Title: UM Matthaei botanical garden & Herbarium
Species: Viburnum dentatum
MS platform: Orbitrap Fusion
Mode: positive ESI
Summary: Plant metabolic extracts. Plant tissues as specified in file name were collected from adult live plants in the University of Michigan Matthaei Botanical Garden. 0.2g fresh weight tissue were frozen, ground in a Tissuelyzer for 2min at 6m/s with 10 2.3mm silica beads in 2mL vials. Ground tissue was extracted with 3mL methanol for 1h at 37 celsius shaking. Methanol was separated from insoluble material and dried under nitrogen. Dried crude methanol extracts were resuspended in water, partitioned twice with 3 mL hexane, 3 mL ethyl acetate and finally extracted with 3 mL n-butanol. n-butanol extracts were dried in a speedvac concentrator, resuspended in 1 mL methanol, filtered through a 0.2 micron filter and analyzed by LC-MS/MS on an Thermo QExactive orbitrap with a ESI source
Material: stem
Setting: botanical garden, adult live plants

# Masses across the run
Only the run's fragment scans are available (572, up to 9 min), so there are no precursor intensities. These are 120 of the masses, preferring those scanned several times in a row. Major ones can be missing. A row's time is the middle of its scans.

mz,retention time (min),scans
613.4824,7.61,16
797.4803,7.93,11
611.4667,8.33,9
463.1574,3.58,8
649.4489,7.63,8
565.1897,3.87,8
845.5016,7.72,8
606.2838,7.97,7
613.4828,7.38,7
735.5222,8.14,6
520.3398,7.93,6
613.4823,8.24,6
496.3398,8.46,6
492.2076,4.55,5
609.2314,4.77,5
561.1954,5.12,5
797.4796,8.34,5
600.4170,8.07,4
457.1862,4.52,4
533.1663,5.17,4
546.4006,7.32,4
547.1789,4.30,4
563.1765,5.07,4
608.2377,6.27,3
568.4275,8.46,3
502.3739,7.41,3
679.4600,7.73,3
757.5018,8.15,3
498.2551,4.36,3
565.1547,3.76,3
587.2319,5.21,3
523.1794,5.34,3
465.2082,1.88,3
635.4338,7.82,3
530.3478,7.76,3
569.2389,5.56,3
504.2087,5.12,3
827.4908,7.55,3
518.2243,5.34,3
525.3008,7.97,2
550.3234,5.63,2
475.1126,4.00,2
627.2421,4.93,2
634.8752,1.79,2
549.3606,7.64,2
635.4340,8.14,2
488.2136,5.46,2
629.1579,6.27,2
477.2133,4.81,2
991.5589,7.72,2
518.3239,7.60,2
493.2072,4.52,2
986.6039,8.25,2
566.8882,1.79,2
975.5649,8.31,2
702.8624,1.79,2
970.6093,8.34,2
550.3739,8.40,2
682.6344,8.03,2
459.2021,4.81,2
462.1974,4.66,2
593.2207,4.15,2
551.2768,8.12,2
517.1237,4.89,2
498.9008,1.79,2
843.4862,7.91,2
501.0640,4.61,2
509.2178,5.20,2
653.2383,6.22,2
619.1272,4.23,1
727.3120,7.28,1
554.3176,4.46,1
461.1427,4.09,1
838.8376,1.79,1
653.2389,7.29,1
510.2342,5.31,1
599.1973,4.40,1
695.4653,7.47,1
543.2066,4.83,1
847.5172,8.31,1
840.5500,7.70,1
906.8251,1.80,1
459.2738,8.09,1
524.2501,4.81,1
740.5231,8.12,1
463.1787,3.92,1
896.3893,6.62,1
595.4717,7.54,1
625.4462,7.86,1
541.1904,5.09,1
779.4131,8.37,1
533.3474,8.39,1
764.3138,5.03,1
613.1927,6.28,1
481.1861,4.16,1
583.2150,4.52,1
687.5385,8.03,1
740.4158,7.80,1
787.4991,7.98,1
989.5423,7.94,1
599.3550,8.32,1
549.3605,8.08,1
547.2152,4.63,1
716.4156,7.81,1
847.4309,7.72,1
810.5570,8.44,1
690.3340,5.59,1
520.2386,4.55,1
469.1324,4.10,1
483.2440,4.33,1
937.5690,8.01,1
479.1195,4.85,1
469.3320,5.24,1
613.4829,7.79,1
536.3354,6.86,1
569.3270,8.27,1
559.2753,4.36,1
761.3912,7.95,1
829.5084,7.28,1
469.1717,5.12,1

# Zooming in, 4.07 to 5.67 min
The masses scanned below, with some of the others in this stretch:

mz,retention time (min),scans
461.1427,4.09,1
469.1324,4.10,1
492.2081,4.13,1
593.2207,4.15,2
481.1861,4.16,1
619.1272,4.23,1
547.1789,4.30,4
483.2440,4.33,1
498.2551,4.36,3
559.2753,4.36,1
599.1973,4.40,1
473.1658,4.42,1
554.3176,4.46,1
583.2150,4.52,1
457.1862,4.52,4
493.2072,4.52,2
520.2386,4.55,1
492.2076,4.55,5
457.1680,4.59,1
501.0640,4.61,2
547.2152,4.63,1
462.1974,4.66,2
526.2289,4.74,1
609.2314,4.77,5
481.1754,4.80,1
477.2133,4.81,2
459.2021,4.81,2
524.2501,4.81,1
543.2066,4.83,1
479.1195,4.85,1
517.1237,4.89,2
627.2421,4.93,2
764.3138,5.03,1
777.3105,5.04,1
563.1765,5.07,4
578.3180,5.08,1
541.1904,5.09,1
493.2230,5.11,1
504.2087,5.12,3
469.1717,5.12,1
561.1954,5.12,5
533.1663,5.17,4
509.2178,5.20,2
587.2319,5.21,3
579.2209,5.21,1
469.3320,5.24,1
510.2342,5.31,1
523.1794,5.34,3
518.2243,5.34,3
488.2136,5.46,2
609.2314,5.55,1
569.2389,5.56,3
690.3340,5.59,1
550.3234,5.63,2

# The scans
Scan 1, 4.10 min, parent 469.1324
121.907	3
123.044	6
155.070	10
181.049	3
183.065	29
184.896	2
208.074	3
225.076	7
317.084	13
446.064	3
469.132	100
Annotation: Ion C19H26NaO12+, likely [M+Na]+ of C19H26O12; structure open. Estimated probability 0.97.
Fragment ions: m/z 123.044 C7H7O2+ | m/z 155.070 C8H11O3+ | m/z 183.065 C9H11O4+ | m/z 208.074 C11H12O4+• | m/z 225.076 C11H13O5+ | m/z 317.084 C11H18NaO9+ loss of C8H8O3 | m/z 469.132 C19H26NaO12+ precursor

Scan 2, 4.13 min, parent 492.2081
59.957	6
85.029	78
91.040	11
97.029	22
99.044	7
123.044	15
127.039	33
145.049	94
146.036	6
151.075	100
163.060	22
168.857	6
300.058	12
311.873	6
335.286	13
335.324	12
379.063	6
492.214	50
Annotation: C21H30O12, seen as [M+NH4]+. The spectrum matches 4-Allyl-o-phenylenebis(beta-D-glucopyranoside), C=CCc1ccc(OC2OC(CO)C(O)C(O)C2O)c(OC2OC(CO)C(O)C(O)C2O)c1 (MSI level 2). The isomer C=CCc1ccc(OC2OC(COC3OC(CO)C(O)C(O)C3O)C(O)C(O)C2O)c(O)c1 fits about as well. Belongs to Organooxygen compounds.
Fragment ions: m/z 85.029 C4H5O2+ | m/z 91.040 C3H7O3+ | m/z 97.029 C5H5O2+ | m/z 99.044 C5H7O2+ | m/z 123.044 C7H7O2+ | m/z 127.039 C6H7O3+ | m/z 145.049 C6H9O4+ | m/z 151.075 C9H11O2+ | m/z 163.060 C6H11O5+

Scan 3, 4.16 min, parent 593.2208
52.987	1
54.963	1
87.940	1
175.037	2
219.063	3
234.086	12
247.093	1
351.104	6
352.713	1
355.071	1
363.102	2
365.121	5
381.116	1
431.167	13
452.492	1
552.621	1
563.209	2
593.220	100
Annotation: Ion C27H38NaO13+, likely [M+Na]+ of C27H38O13; structure open. Estimated probability 0.98. Class: Lignan glycosides.
Possible structures for C27H38O13 [M+Na]+ (probability): COc1cc(C(O)C(CO)Oc2c(OC)cc(CCCO)cc2OC)ccc1OC1OC(CO)C(O)C(O)C1O 0.43 | none of these 0.57
Fragment ions: m/z 175.037 C8H8NaO3+ | m/z 219.063 C10H12NaO4+ | m/z 234.086 C11H15NaO4+• | m/z 351.104 C15H20NaO8+ | m/z 365.121 C16H22NaO8+ | m/z 381.116 C16H22NaO9+ | m/z 431.167 C21H28NaO8+ loss of C6H10O5 | m/z 563.209 C26H36NaO12+ loss of CH2O | m/z 593.220 C27H38NaO13+ precursor

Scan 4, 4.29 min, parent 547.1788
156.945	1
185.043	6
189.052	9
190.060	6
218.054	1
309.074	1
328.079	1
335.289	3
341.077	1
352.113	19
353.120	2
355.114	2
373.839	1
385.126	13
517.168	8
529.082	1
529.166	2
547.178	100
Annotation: Ion C25H32NaO12+, likely [M+Na]+ of C25H32O12; structure open. Estimated probability 0.99.
Possible structures for C25H32O12 [M+Na]+ (probability): COc1cc(C(=O)C(CO)Oc2ccc(CCCO)cc2OC2OC(CO)C(O)C(O)C2O)ccc1O (in silico) 0.17 | none of these 0.83
Fragment ions: m/z 185.043 C6H10NaO5+ | m/z 189.052 C9H10NaO3+ | m/z 190.060 C9H11NaO3+• | m/z 309.074 C16H14NaO5+ | m/z 352.113 C15H21NaO8+• | m/z 353.120 C15H22NaO8+ loss of C10H10O4 | m/z 355.114 C18H20NaO6+ loss of C7H12O6 | m/z 385.126 C19H22NaO7+ loss of C6H10O5 | m/z 517.168 C24H30NaO11+ loss of CH2O | m/z 547.178 C25H32NaO12+ precursor

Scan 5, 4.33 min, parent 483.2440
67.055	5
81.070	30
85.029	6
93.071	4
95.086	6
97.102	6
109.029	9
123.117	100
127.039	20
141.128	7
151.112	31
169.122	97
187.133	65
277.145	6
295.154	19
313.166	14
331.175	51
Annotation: Ion C21H39O12+, likely [M+H]+ of C21H38O12; structure open. Estimated probability 0.97.
Fragment ions: m/z 67.055 C5H7+ | m/z 81.070 C6H9+ | m/z 85.029 C4H5O2+ | m/z 93.071 C7H9+ | m/z 95.086 C7H11+ | m/z 97.102 C7H13+ | m/z 109.029 C6H5O2+ | m/z 123.117 C9H15+ | m/z 127.039 C6H7O3+ | m/z 141.128 C9H17O+ | m/z 151.112 C10H15O+ | m/z 169.122 C10H17O2+ | m/z 187.133 C10H19O3+ | m/z 331.175 C16H27O7+ loss of C5H12O5

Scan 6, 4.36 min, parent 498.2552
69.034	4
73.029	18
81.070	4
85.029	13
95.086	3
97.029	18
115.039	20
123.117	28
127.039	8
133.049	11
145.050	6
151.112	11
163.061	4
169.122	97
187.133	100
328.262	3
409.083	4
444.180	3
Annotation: Ion C21H40NO12+, likely [M+NH4]+ of C21H36O12; structure open. Estimated probability 0.99.
Fragment ions: m/z 73.029 C3H5O2+ | m/z 85.029 C4H5O2+ | m/z 97.029 C5H5O2+ | m/z 115.039 C5H7O3+ | m/z 123.117 C9H15+ | m/z 127.039 C6H7O3+ | m/z 133.049 C5H9O4+ | m/z 145.050 C6H9O4+ | m/z 151.112 C10H15O+ | m/z 163.061 C6H11O5+ | m/z 169.122 C10H17O2+ | m/z 187.133 C10H19O3+

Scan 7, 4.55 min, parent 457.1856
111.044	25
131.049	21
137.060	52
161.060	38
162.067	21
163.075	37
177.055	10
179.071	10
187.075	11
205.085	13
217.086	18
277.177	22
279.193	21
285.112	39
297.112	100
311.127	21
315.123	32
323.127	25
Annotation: Composition C25H29O8+; not identified further. Estimated probability 0.93.
Fragment ions: m/z 111.044 C6H7O2+ | m/z 131.049 C9H7O+ | m/z 137.060 C8H9O2+ | m/z 161.060 C10H9O2+ | m/z 162.067 C10H10O2+• | m/z 163.075 C10H11O2+ | m/z 177.055 C10H9O3+ | m/z 179.071 C10H11O3+ | m/z 187.075 C12H11O2+ | m/z 205.085 C12H13O3+ | m/z 217.086 C13H13O3+ | m/z 285.112 C17H17O4+ loss of C8H12O4 | m/z 297.112 C18H17O4+ loss of C7H12O4 | m/z 311.127 C19H19O4+ loss of C6H10O4 | m/z 315.123 C18H19O5+ loss of C7H10O3 | m/z 323.127 C20H19O4+ loss of C5H10O4

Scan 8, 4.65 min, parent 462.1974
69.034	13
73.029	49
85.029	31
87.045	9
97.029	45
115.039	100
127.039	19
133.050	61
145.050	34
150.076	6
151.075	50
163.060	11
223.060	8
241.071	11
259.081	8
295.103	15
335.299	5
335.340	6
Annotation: Tentatively C=CCc1ccc(O)c(OC2OC(COC3OCC(O)C(O)C3O)C(O)C(O)C2O)c1 or a related isomer (C20H28O11, [M+NH4]+). Estimated probability 0.51. Class: Organooxygen compounds.
Possible structures for C20H28O11 [M+NH4]+ (probability): Forsythenside L, C=CCc1ccc(OC2OC(COC3OCC(O)C(O)C3O)C(O)C(O)C2O)c(O)c1 0.11 | C=CCc1ccc(O)c(OC2OC(COC3OCC(O)C(O)C3O)C(O)C(O)C2O)c1 0.11 | none of these 0.78
Fragment ions: m/z 69.034 C4H5O+ | m/z 73.029 C3H5O2+ | m/z 85.029 C4H5O2+ | m/z 87.045 C4H7O2+ | m/z 97.029 C5H5O2+ | m/z 115.039 C5H7O3+ | m/z 127.039 C6H7O3+ | m/z 133.050 C5H9O4+ | m/z 145.050 C6H9O4+ | m/z 150.076 C5H12NO4+ | m/z 151.075 C9H11O2+ | m/z 163.060 C6H11O5+ | m/z 223.060 C11H11O5+ | m/z 241.071 C11H13O6+ | m/z 259.081 C11H15O7+ | m/z 295.103 C11H19O9+ loss of C9H13NO2

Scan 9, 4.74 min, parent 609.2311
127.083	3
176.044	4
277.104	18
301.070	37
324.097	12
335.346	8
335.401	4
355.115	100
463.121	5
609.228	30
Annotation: Ion C31H38NaO11+, likely [M+Na]+ of C31H38O11; structure open. Estimated probability 0.92.
Fragment ions: m/z 277.104 C13H18NaO5+ | m/z 301.070 C16H13O6+ | m/z 324.097 C17H17NaO5+• | m/z 355.115 C18H20NaO6+ | m/z 463.121 C20H24NaO11+ loss of C11H14 | m/z 609.228 C31H38NaO11+ precursor

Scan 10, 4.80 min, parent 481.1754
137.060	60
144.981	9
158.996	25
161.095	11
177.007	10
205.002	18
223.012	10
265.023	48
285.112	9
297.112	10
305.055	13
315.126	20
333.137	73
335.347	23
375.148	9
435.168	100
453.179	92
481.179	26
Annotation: Tentative formulas, best first: C21H29N4O7S+ 0.11. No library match.

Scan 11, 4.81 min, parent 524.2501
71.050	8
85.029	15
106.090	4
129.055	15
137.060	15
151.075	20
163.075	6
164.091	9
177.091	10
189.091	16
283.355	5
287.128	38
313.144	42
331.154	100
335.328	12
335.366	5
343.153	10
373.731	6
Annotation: Level 3: C26H34O10 | [M+NH4]+ | Icariside E4 or isomer | COc1cc(C2Oc3c(OC)cc(CCCO)cc3C2CO)ccc1OC1OC(C)C(O)C(O)C1O. Class: Phenylpropanoids and polyketides / 2-arylbenzofuran flavonoids.
Fragment ions: m/z 71.050 C4H7O+ | m/z 85.029 C4H5O2+ | m/z 129.055 C6H9O3+ | m/z 137.060 C8H9O2+ | m/z 151.075 C9H11O2+ | m/z 163.075 C10H11O2+ | m/z 177.091 C11H13O2+ | m/z 287.128 C17H19O4+ | m/z 313.144 C19H21O4+ | m/z 331.154 C19H23O5+ loss of C7H15NO5 | m/z 343.153 C20H23O5+ loss of C6H15NO5

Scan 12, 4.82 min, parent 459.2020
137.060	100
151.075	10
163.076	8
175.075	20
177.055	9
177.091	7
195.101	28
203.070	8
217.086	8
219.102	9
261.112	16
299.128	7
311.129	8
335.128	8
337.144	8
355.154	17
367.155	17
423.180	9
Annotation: Ion formula probably C25H31O8+. Estimated probability 0.86.
Fragment ions: m/z 137.060 C8H9O2+ | m/z 151.075 C9H11O2+ | m/z 163.076 C10H11O2+ | m/z 175.075 C11H11O2+ | m/z 177.055 C10H9O3+ | m/z 177.091 C11H13O2+ | m/z 195.101 C11H15O3+ | m/z 203.070 C12H11O3+ | m/z 217.086 C13H13O3+ | m/z 219.102 C13H15O3+ | m/z 261.112 C15H17O4+ loss of C10H14O4 | m/z 299.128 C18H19O4+ loss of C7H12O4 | m/z 311.129 C19H19O4+ loss of C6H12O4 | m/z 337.144 C21H21O4+ loss of C4H10O4 | m/z 355.154 C21H23O5+ loss of C4H8O3 | m/z 367.155 C22H23O5+ loss of C3H8O3 | m/z 423.180 C25H27O6+ loss of 2 H2O

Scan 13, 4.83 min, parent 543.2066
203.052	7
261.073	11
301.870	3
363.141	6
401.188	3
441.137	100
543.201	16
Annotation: [M+Na]+ of C23H36O13; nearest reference CC(=O)OCC1(O)C(O)CC2C(COC3OC(CO)C(O)C(O)C3O)=COC(OC(=O)CC(C)C)C21, or a close isomer. Compound class: Prenol lipids.
Fragment ions: m/z 203.052 C6H12NaO6+ | m/z 261.073 C12H14NaO5+ | m/z 363.141 C17H24NaO7+ loss of C6H12O6 | m/z 441.137 C18H26NaO11+ loss of C5H10O2 | m/z 543.201 C23H36NaO13+ precursor

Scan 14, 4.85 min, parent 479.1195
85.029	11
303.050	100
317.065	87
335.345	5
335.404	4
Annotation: Composition C22H23O12+; not identified further. Estimated probability 1.00.
Fragment ions: m/z 85.029 C4H5O2+ | m/z 303.050 C15H11O7+ loss of C7H12O5 | m/z 317.065 C16H13O7+ loss of C6H10O5

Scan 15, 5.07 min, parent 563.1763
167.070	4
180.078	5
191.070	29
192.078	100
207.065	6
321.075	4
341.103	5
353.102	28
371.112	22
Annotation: Ion C27H31O13+, likely [M+H]+ of C27H30O13; structure open. Estimated probability 0.92.
Fragment ions: m/z 191.070 C11H11O3+ | m/z 192.078 C11H12O3+• | m/z 207.065 C11H11O4+ | m/z 341.103 C19H17O6+ | m/z 353.102 C20H17O6+ | m/z 371.112 C20H19O7+ loss of C7H12O6

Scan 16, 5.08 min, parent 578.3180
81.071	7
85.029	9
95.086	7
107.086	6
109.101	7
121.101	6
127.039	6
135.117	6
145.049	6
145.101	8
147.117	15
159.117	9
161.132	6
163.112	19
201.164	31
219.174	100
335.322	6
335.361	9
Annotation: Ion C27H48NO12+, likely [M+NH4]+ of C27H44O12; structure open. Estimated probability 0.92.
Fragment ions: m/z 81.071 C6H9+ | m/z 85.029 C4H5O2+ | m/z 95.086 C7H11+ | m/z 107.086 C8H11+ | m/z 109.101 C8H13+ | m/z 121.101 C9H13+ | m/z 127.039 C6H7O3+ | m/z 135.117 C10H15+ | m/z 145.049 C6H9O4+ | m/z 145.101 C11H13+ | m/z 147.117 C11H15+ | m/z 159.117 C12H15+ | m/z 161.132 C12H17+ | m/z 163.112 C11H15O+ | m/z 201.164 C15H21+ | m/z 219.174 C15H23O+

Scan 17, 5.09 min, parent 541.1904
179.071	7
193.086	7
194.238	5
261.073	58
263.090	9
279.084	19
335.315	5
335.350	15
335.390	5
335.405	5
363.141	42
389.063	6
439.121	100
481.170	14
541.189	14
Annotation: Ion C23H34NaO13+, likely [M+Na]+ of C23H34O13; structure open. Estimated probability 0.97. Class: Prenol lipids.
Possible structures for C23H34O13 [M+Na]+ (probability): CC(=O)OCC1(O)C(O)CC2C(COC3OC(CO)C(O)C(=O)C3O)=COC(OC(=O)CC(C)C)C21 (in silico) 0.13 | none of these 0.87
Fragment ions: m/z 179.071 C10H11O3+ | m/z 193.086 C11H13O3+ | m/z 261.073 C12H14NaO5+ | m/z 263.090 C12H16NaO5+ | m/z 279.084 C12H16NaO6+ | m/z 363.141 C17H24NaO7+ loss of C6H10O6 | m/z 439.121 C18H24NaO11+ loss of C5H10O2 | m/z 481.170 C21H30NaO11+ loss of C2H4O2 | m/z 541.189 C23H34NaO13+ precursor

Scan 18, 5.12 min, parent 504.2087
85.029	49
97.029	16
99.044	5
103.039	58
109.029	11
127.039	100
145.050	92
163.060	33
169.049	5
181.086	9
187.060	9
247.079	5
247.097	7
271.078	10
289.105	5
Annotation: Ion C22H34NO12+, likely [M+NH4]+ of C22H30O12; structure open. Estimated probability 0.99. Class: Saccharolipids.
Fragment ions: m/z 85.029 C4H5O2+ | m/z 97.029 C5H5O2+ | m/z 99.044 C5H7O2+ | m/z 103.039 C4H7O3+ | m/z 109.029 C6H5O2+ | m/z 127.039 C6H7O3+ | m/z 145.050 C6H9O4+ | m/z 163.060 C6H11O5+ | m/z 169.049 C8H9O4+ | m/z 181.086 C10H13O3+ | m/z 187.060 C8H11O5+ | m/z 247.097 C14H15O4+

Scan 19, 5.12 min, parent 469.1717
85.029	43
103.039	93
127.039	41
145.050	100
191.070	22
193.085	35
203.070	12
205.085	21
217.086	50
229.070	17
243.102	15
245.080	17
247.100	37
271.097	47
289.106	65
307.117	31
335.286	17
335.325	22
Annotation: Ion formula probably C22H29O11+. Estimated probability 0.57.
Fragment ions: m/z 85.029 C4H5O2+ | m/z 103.039 C4H7O3+ | m/z 127.039 C6H7O3+ | m/z 145.050 C6H9O4+ | m/z 191.070 C11H11O3+ | m/z 193.085 C11H13O3+ | m/z 203.070 C12H11O3+ | m/z 205.085 C12H13O3+ | m/z 217.086 C13H13O3+ | m/z 229.070 C10H13O6+ | m/z 243.102 C15H15O3+ | m/z 245.080 C14H13O4+ | m/z 271.097 C16H15O4+ loss of C6H14O7 | m/z 289.106 C16H17O5+ loss of C6H12O6 | m/z 307.117 C16H19O6+ loss of C6H10O5

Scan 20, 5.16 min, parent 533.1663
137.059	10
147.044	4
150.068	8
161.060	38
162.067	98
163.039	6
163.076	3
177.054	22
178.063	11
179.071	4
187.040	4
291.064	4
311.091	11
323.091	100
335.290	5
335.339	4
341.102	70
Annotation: Ion C26H29O12+, likely [M+H]+ of C26H28O12; structure open. Estimated probability 0.92.
Fragment ions: m/z 137.059 C8H9O2+ | m/z 161.060 C10H9O2+ | m/z 162.067 C10H10O2+• | m/z 163.039 C9H7O3+ | m/z 177.054 C10H9O3+ | m/z 178.063 C10H10O3+• | m/z 291.064 C18H11O4+ | m/z 311.091 C18H15O5+ | m/z 323.091 C19H15O5+ | m/z 341.102 C19H17O6+ loss of C7H12O6

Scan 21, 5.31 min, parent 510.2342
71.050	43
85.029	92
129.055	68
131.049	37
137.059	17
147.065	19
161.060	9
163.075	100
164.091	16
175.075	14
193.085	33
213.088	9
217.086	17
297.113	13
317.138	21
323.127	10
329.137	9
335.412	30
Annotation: Ion C25H36NO10+, likely [M+NH4]+ of C25H32O10; structure open. Estimated probability 0.97.
Possible structures for C25H32O10 [M+NH4]+ (probability): Massonianoside B, COc1cc(C2Oc3c(O)cc(CCCO)cc3C2CO)ccc1OC1OC(C)C(O)C(O)C1O 0.16 | COc1cc(C2Oc3cc(CCCO)ccc3OC2COC2OC(C)C(O)C(O)C2O)ccc1O 0.05 | none of these 0.79
Fragment ions: m/z 71.050 C4H7O+ | m/z 85.029 C4H5O2+ | m/z 129.055 C6H9O3+ | m/z 131.049 C9H7O+ | m/z 137.059 C8H9O2+ | m/z 147.065 C6H11O4+ | m/z 161.060 C10H9O2+ | m/z 163.075 C10H11O2+ | m/z 164.091 C6H14NO4+ | m/z 175.075 C11H11O2+ | m/z 193.085 C11H13O3+ | m/z 217.086 C13H13O3+ | m/z 317.138 C18H21O5+ loss of C7H15NO5 | m/z 329.137 C19H21O5+ loss of C6H15NO5

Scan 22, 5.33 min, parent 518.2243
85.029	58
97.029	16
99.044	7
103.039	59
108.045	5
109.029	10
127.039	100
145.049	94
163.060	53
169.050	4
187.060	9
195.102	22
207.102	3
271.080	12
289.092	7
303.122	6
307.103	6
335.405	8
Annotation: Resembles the [M+NH4]+ spectrum of 2-(hydroxymethyl)-6-[[3,4,5-trihydroxy-6-(4-prop-2-enylphenoxy)oxan-2-yl]methoxy]oxane-3,4,5-triol (C=CCc1ccc(OC2OC(COC3OC(CO)C(O)C(O)C3O)C(O)C(O)C2O)cc1, m/z 476.2126); the precursor differs by +C2H2O. So [M+NH4]+ of C23H32O12. The scaffold is a hypothesis.
Fragment ions: m/z 85.029 C4H5O2+ | m/z 97.029 C5H5O2+ | m/z 99.044 C5H7O2+ | m/z 103.039 C4H7O3+ | m/z 109.029 C6H5O2+ | m/z 127.039 C6H7O3+ | m/z 145.049 C6H9O4+ | m/z 163.060 C6H11O5+ | m/z 169.050 C8H9O4+ | m/z 187.060 C8H11O5+ | m/z 289.092 C12H17O8+

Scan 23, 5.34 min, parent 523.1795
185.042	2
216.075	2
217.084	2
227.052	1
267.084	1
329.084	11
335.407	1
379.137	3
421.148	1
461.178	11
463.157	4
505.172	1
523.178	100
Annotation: Appears at about the same time as scan 22, and the two masses fit one molecule, C23H32O12, as [M+NH4]+ there and [M+Na]+ here. So this ion is probably C23H32NaO12+.
Possible structures for C23H32O12 [M+Na]+ (probability): CC=Cc1cc(OC)c(OC2OC(COC(=O)CC(C)(O)CC(=O)O)C(O)C(O)C2O)c(OC)c1 (in silico) 0.17 | none of these 0.83
Fragment ions: m/z 185.042 C6H10NaO5+ | m/z 216.075 C11H13NaO3+• | m/z 217.084 C11H14NaO3+ | m/z 227.052 C8H12NaO6+ | m/z 267.084 C11H16NaO6+ | m/z 329.084 C12H18NaO9+ loss of C11H14O3 | m/z 461.178 C22H30NaO9+ loss of CH2O3 | m/z 463.157 C21H28NaO10+ loss of C2H4O2 | m/z 523.178 C23H32NaO12+ precursor

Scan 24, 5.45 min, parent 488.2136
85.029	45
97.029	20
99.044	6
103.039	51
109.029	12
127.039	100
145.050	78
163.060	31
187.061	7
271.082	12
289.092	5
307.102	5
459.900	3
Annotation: Ion C22H34NO11+, likely [M+NH4]+ of C22H30O11; structure open. Estimated probability 0.99. Class: Saccharolipids.
Possible structures for C22H30O11 [M+NH4]+ (probability): C=CCc1ccc(OC2OC(COC(=O)CC(C)(O)CC(=O)O)C(O)C(O)C2O)c(OC)c1 (in silico) 0.15 | none of these 0.85
Fragment ions: m/z 85.029 C4H5O2+ | m/z 97.029 C5H5O2+ | m/z 99.044 C5H7O2+ | m/z 103.039 C4H7O3+ | m/z 109.029 C6H5O2+ | m/z 127.039 C6H7O3+ | m/z 145.050 C6H9O4+ | m/z 163.060 C6H11O5+ | m/z 187.061 C8H11O5+ | m/z 271.082 C12H15O7+ | m/z 289.092 C12H17O8+ loss of C10H17NO3 | m/z 307.102 C12H19O9+ loss of C10H15NO2

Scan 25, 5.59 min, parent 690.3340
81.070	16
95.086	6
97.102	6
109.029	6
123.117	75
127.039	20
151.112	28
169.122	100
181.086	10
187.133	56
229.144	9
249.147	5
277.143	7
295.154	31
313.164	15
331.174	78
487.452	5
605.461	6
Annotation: Ion C32H52NO15+, likely [M+NH4]+ of C32H48O15; structure open. Estimated probability 0.91. Class: Saccharolipids.
Fragment ions: m/z 81.070 C6H9+ | m/z 95.086 C7H11+ | m/z 97.102 C7H13+ | m/z 109.029 C6H5O2+ | m/z 123.117 C9H15+ | m/z 127.039 C6H7O3+ | m/z 151.112 C10H15O+ | m/z 169.122 C10H17O2+ | m/z 181.086 C10H13O3+ | m/z 187.133 C10H19O3+ | m/z 229.144 C12H21O4+ | m/z 277.143 C16H21O4+ | m/z 295.154 C16H23O5+ | m/z 313.164 C16H25O6+ | m/z 331.174 C16H27O7+

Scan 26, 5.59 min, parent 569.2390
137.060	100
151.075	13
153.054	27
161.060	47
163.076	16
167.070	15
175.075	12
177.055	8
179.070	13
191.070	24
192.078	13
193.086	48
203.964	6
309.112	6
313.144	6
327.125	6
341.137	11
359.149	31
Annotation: Composition C31H37O10+; not identified further. Estimated probability 0.93.
Fragment ions: m/z 137.060 C8H9O2+ | m/z 151.075 C9H11O2+ | m/z 153.054 C8H9O3+ | m/z 161.060 C10H9O2+ | m/z 163.076 C10H11O2+ | m/z 167.070 C9H11O3+ | m/z 175.075 C11H11O2+ | m/z 177.055 C10H9O3+ | m/z 179.070 C10H11O3+ | m/z 191.070 C11H11O3+ | m/z 192.078 C11H12O3+• | m/z 193.086 C11H13O3+ | m/z 309.112 C19H17O4+ | m/z 313.144 C19H21O4+ | m/z 327.125 C19H19O5+ | m/z 341.137 C20H21O5+ | m/z 359.149 C20H23O6+

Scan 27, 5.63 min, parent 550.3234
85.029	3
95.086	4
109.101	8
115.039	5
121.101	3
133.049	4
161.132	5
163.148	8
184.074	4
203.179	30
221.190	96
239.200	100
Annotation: Ion C26H48NO11+, likely [M+NH4]+ of C26H44O11; structure open. Estimated probability 0.99.
Fragment ions: m/z 109.101 C8H13+ | m/z 115.039 C5H7O3+ | m/z 133.049 C5H9O4+ | m/z 161.132 C12H17+ | m/z 163.148 C12H19+ | m/z 203.179 C15H23+ | m/z 221.190 C15H25O+ | m/z 239.200 C15H27O2+

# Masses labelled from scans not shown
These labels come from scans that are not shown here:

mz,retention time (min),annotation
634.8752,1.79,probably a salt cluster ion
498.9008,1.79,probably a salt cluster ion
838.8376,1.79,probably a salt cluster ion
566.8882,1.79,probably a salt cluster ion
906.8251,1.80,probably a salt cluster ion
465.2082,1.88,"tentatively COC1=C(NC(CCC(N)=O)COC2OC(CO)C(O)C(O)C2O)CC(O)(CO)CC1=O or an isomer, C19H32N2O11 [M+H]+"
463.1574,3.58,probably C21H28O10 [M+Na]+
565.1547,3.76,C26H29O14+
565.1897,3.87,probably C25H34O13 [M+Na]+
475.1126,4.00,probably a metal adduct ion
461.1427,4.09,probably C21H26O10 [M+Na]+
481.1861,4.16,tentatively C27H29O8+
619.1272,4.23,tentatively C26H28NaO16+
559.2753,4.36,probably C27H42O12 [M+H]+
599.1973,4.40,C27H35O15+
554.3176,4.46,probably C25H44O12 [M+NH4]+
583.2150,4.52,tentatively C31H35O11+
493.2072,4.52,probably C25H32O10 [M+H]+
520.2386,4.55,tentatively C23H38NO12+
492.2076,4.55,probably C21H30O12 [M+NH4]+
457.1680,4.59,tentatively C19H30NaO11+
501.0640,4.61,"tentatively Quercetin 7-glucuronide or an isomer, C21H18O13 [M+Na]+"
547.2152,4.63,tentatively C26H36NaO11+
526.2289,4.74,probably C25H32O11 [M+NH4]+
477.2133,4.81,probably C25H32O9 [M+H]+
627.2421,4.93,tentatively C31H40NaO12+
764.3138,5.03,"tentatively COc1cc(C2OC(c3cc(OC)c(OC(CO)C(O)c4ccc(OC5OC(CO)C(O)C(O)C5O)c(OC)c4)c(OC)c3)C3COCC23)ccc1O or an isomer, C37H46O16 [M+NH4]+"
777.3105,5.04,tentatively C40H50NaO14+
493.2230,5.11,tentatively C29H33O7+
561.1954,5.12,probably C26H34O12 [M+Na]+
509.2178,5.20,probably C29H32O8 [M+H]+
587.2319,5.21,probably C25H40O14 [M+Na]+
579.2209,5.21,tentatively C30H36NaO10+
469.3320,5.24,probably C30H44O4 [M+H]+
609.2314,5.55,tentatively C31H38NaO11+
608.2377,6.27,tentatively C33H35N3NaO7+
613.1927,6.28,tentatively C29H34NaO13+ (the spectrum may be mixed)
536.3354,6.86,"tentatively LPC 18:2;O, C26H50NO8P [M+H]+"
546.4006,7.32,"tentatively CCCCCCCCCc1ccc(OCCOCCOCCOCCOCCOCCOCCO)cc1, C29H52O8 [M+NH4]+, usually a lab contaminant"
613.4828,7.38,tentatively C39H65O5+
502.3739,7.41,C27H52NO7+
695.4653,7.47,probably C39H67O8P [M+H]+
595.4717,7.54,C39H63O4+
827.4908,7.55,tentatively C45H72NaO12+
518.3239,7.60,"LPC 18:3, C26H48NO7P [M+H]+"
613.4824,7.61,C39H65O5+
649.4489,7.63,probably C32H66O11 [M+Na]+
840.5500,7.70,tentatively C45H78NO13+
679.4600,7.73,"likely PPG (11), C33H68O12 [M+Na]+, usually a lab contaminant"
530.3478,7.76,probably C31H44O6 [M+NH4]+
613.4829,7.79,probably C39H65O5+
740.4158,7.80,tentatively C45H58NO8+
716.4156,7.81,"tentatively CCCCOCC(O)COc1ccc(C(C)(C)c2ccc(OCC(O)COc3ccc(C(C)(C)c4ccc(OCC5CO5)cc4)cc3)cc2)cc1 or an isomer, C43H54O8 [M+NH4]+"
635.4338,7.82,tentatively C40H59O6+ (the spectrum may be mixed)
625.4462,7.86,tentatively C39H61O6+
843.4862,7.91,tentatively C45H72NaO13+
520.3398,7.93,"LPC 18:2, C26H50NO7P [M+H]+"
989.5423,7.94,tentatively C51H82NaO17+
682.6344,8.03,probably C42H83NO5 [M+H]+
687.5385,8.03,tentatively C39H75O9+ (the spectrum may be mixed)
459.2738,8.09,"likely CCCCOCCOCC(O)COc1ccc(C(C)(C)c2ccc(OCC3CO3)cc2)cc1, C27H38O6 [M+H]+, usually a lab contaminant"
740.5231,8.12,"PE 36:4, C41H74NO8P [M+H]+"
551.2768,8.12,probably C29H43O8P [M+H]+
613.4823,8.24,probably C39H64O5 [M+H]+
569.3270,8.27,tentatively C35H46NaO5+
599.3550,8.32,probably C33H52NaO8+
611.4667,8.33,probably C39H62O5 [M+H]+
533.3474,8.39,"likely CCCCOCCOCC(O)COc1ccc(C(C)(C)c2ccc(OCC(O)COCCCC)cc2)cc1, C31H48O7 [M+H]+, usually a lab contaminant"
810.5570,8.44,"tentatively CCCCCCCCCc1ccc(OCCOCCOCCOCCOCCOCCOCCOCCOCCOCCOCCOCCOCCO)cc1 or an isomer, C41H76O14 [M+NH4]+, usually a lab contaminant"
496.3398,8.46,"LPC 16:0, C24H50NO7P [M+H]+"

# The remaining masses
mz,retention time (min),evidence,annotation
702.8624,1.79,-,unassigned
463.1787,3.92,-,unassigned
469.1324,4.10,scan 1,probably C19H26O12 [M+Na]+
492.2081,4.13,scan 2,"putatively 4-Allyl-o-phenylenebis(beta-D-glucopyranoside) or an isomer, C21H30O12 [M+NH4]+"
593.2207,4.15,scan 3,probably C27H38O13 [M+Na]+
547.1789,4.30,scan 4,probably C25H32O12 [M+Na]+
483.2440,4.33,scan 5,probably C21H38O12 [M+H]+
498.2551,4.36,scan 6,probably C21H36O12 [M+NH4]+
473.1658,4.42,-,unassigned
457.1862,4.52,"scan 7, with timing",probably [M+H-2H2O]+ of the molecule that gives 493.2072 (C25H32O10)
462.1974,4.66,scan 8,"tentatively C=CCc1ccc(O)c(OC2OC(COC3OCC(O)C(O)C3O)C(O)C(O)C2O)c1 or an isomer, C20H28O11 [M+NH4]+"
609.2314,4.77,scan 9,probably C31H38O11 [M+Na]+
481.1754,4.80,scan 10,unassigned
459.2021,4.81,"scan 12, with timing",probably [M+H-H2O]+ of the molecule that gives 477.2133 (C25H32O9)
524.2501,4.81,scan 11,"tentatively Icariside E4 or an isomer, C26H34O10 [M+NH4]+"
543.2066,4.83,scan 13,"tentatively CC(=O)OCC1(O)C(O)CC2C(COC3OC(CO)C(O)C(O)C3O)=COC(OC(=O)CC(C)C)C21 or an isomer, C23H36O13 [M+Na]+"
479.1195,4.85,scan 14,C22H23O12+
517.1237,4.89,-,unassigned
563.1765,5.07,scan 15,probably C27H30O13 [M+H]+
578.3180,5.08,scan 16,probably C27H44O12 [M+NH4]+
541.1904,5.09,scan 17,probably C23H34O13 [M+Na]+
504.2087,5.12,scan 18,probably C22H30O12 [M+NH4]+
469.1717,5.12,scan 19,tentatively C22H29O11+
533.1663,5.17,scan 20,probably C26H28O12 [M+H]+
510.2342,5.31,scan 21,probably C25H32O10 [M+NH4]+
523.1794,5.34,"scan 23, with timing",probably [M+Na]+ of the molecule that gives 518.2243 (C23H32O12)
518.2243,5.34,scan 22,probably C23H32O12 [M+NH4]+
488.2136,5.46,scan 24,probably C22H30O11 [M+NH4]+
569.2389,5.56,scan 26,C31H37O10+
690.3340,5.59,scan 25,probably C32H48O15 [M+NH4]+
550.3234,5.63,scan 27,probably C26H44O11 [M+NH4]+
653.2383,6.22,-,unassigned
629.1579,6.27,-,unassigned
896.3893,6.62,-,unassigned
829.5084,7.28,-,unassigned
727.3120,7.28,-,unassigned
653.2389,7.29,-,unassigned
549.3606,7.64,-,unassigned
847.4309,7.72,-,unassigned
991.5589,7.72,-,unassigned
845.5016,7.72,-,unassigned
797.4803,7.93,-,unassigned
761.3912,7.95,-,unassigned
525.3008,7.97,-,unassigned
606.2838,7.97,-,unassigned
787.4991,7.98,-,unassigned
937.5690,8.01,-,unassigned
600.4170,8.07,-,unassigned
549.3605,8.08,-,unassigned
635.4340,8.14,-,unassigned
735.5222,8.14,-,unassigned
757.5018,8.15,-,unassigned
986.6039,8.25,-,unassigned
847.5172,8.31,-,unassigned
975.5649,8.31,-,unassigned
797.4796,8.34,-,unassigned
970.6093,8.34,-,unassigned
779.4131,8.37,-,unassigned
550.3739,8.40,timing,"probably [M+NH4]+ of the molecule that gives 533.3474 (C31H48O7), usually a lab contaminant"
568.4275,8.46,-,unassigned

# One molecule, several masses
- At 4.52 min, 2 masses probably come from one molecule, C25H32O10: 493.2072 [M+H]+ and 457.1862 [M+H-2H2O]+.
- At 4.81 min, 2 masses probably come from one molecule, C25H32O9: 477.2133 [M+H]+ and 459.2021 [M+H-H2O]+.
- At 5.34 min, 2 masses probably come from one molecule, C23H32O12: 518.2243 [M+NH4]+ and 523.1794 [M+Na]+.
- At 8.39 min, 2 masses probably come from one molecule, likely CCCCOCCOCC(O)COc1ccc(C(C)(C)c2ccc(OCC(O)COCCCC)cc2)cc1 (C31H48O7), usually a lab contaminant: 533.3474 [M+H]+ and 550.3739 [M+NH4]+.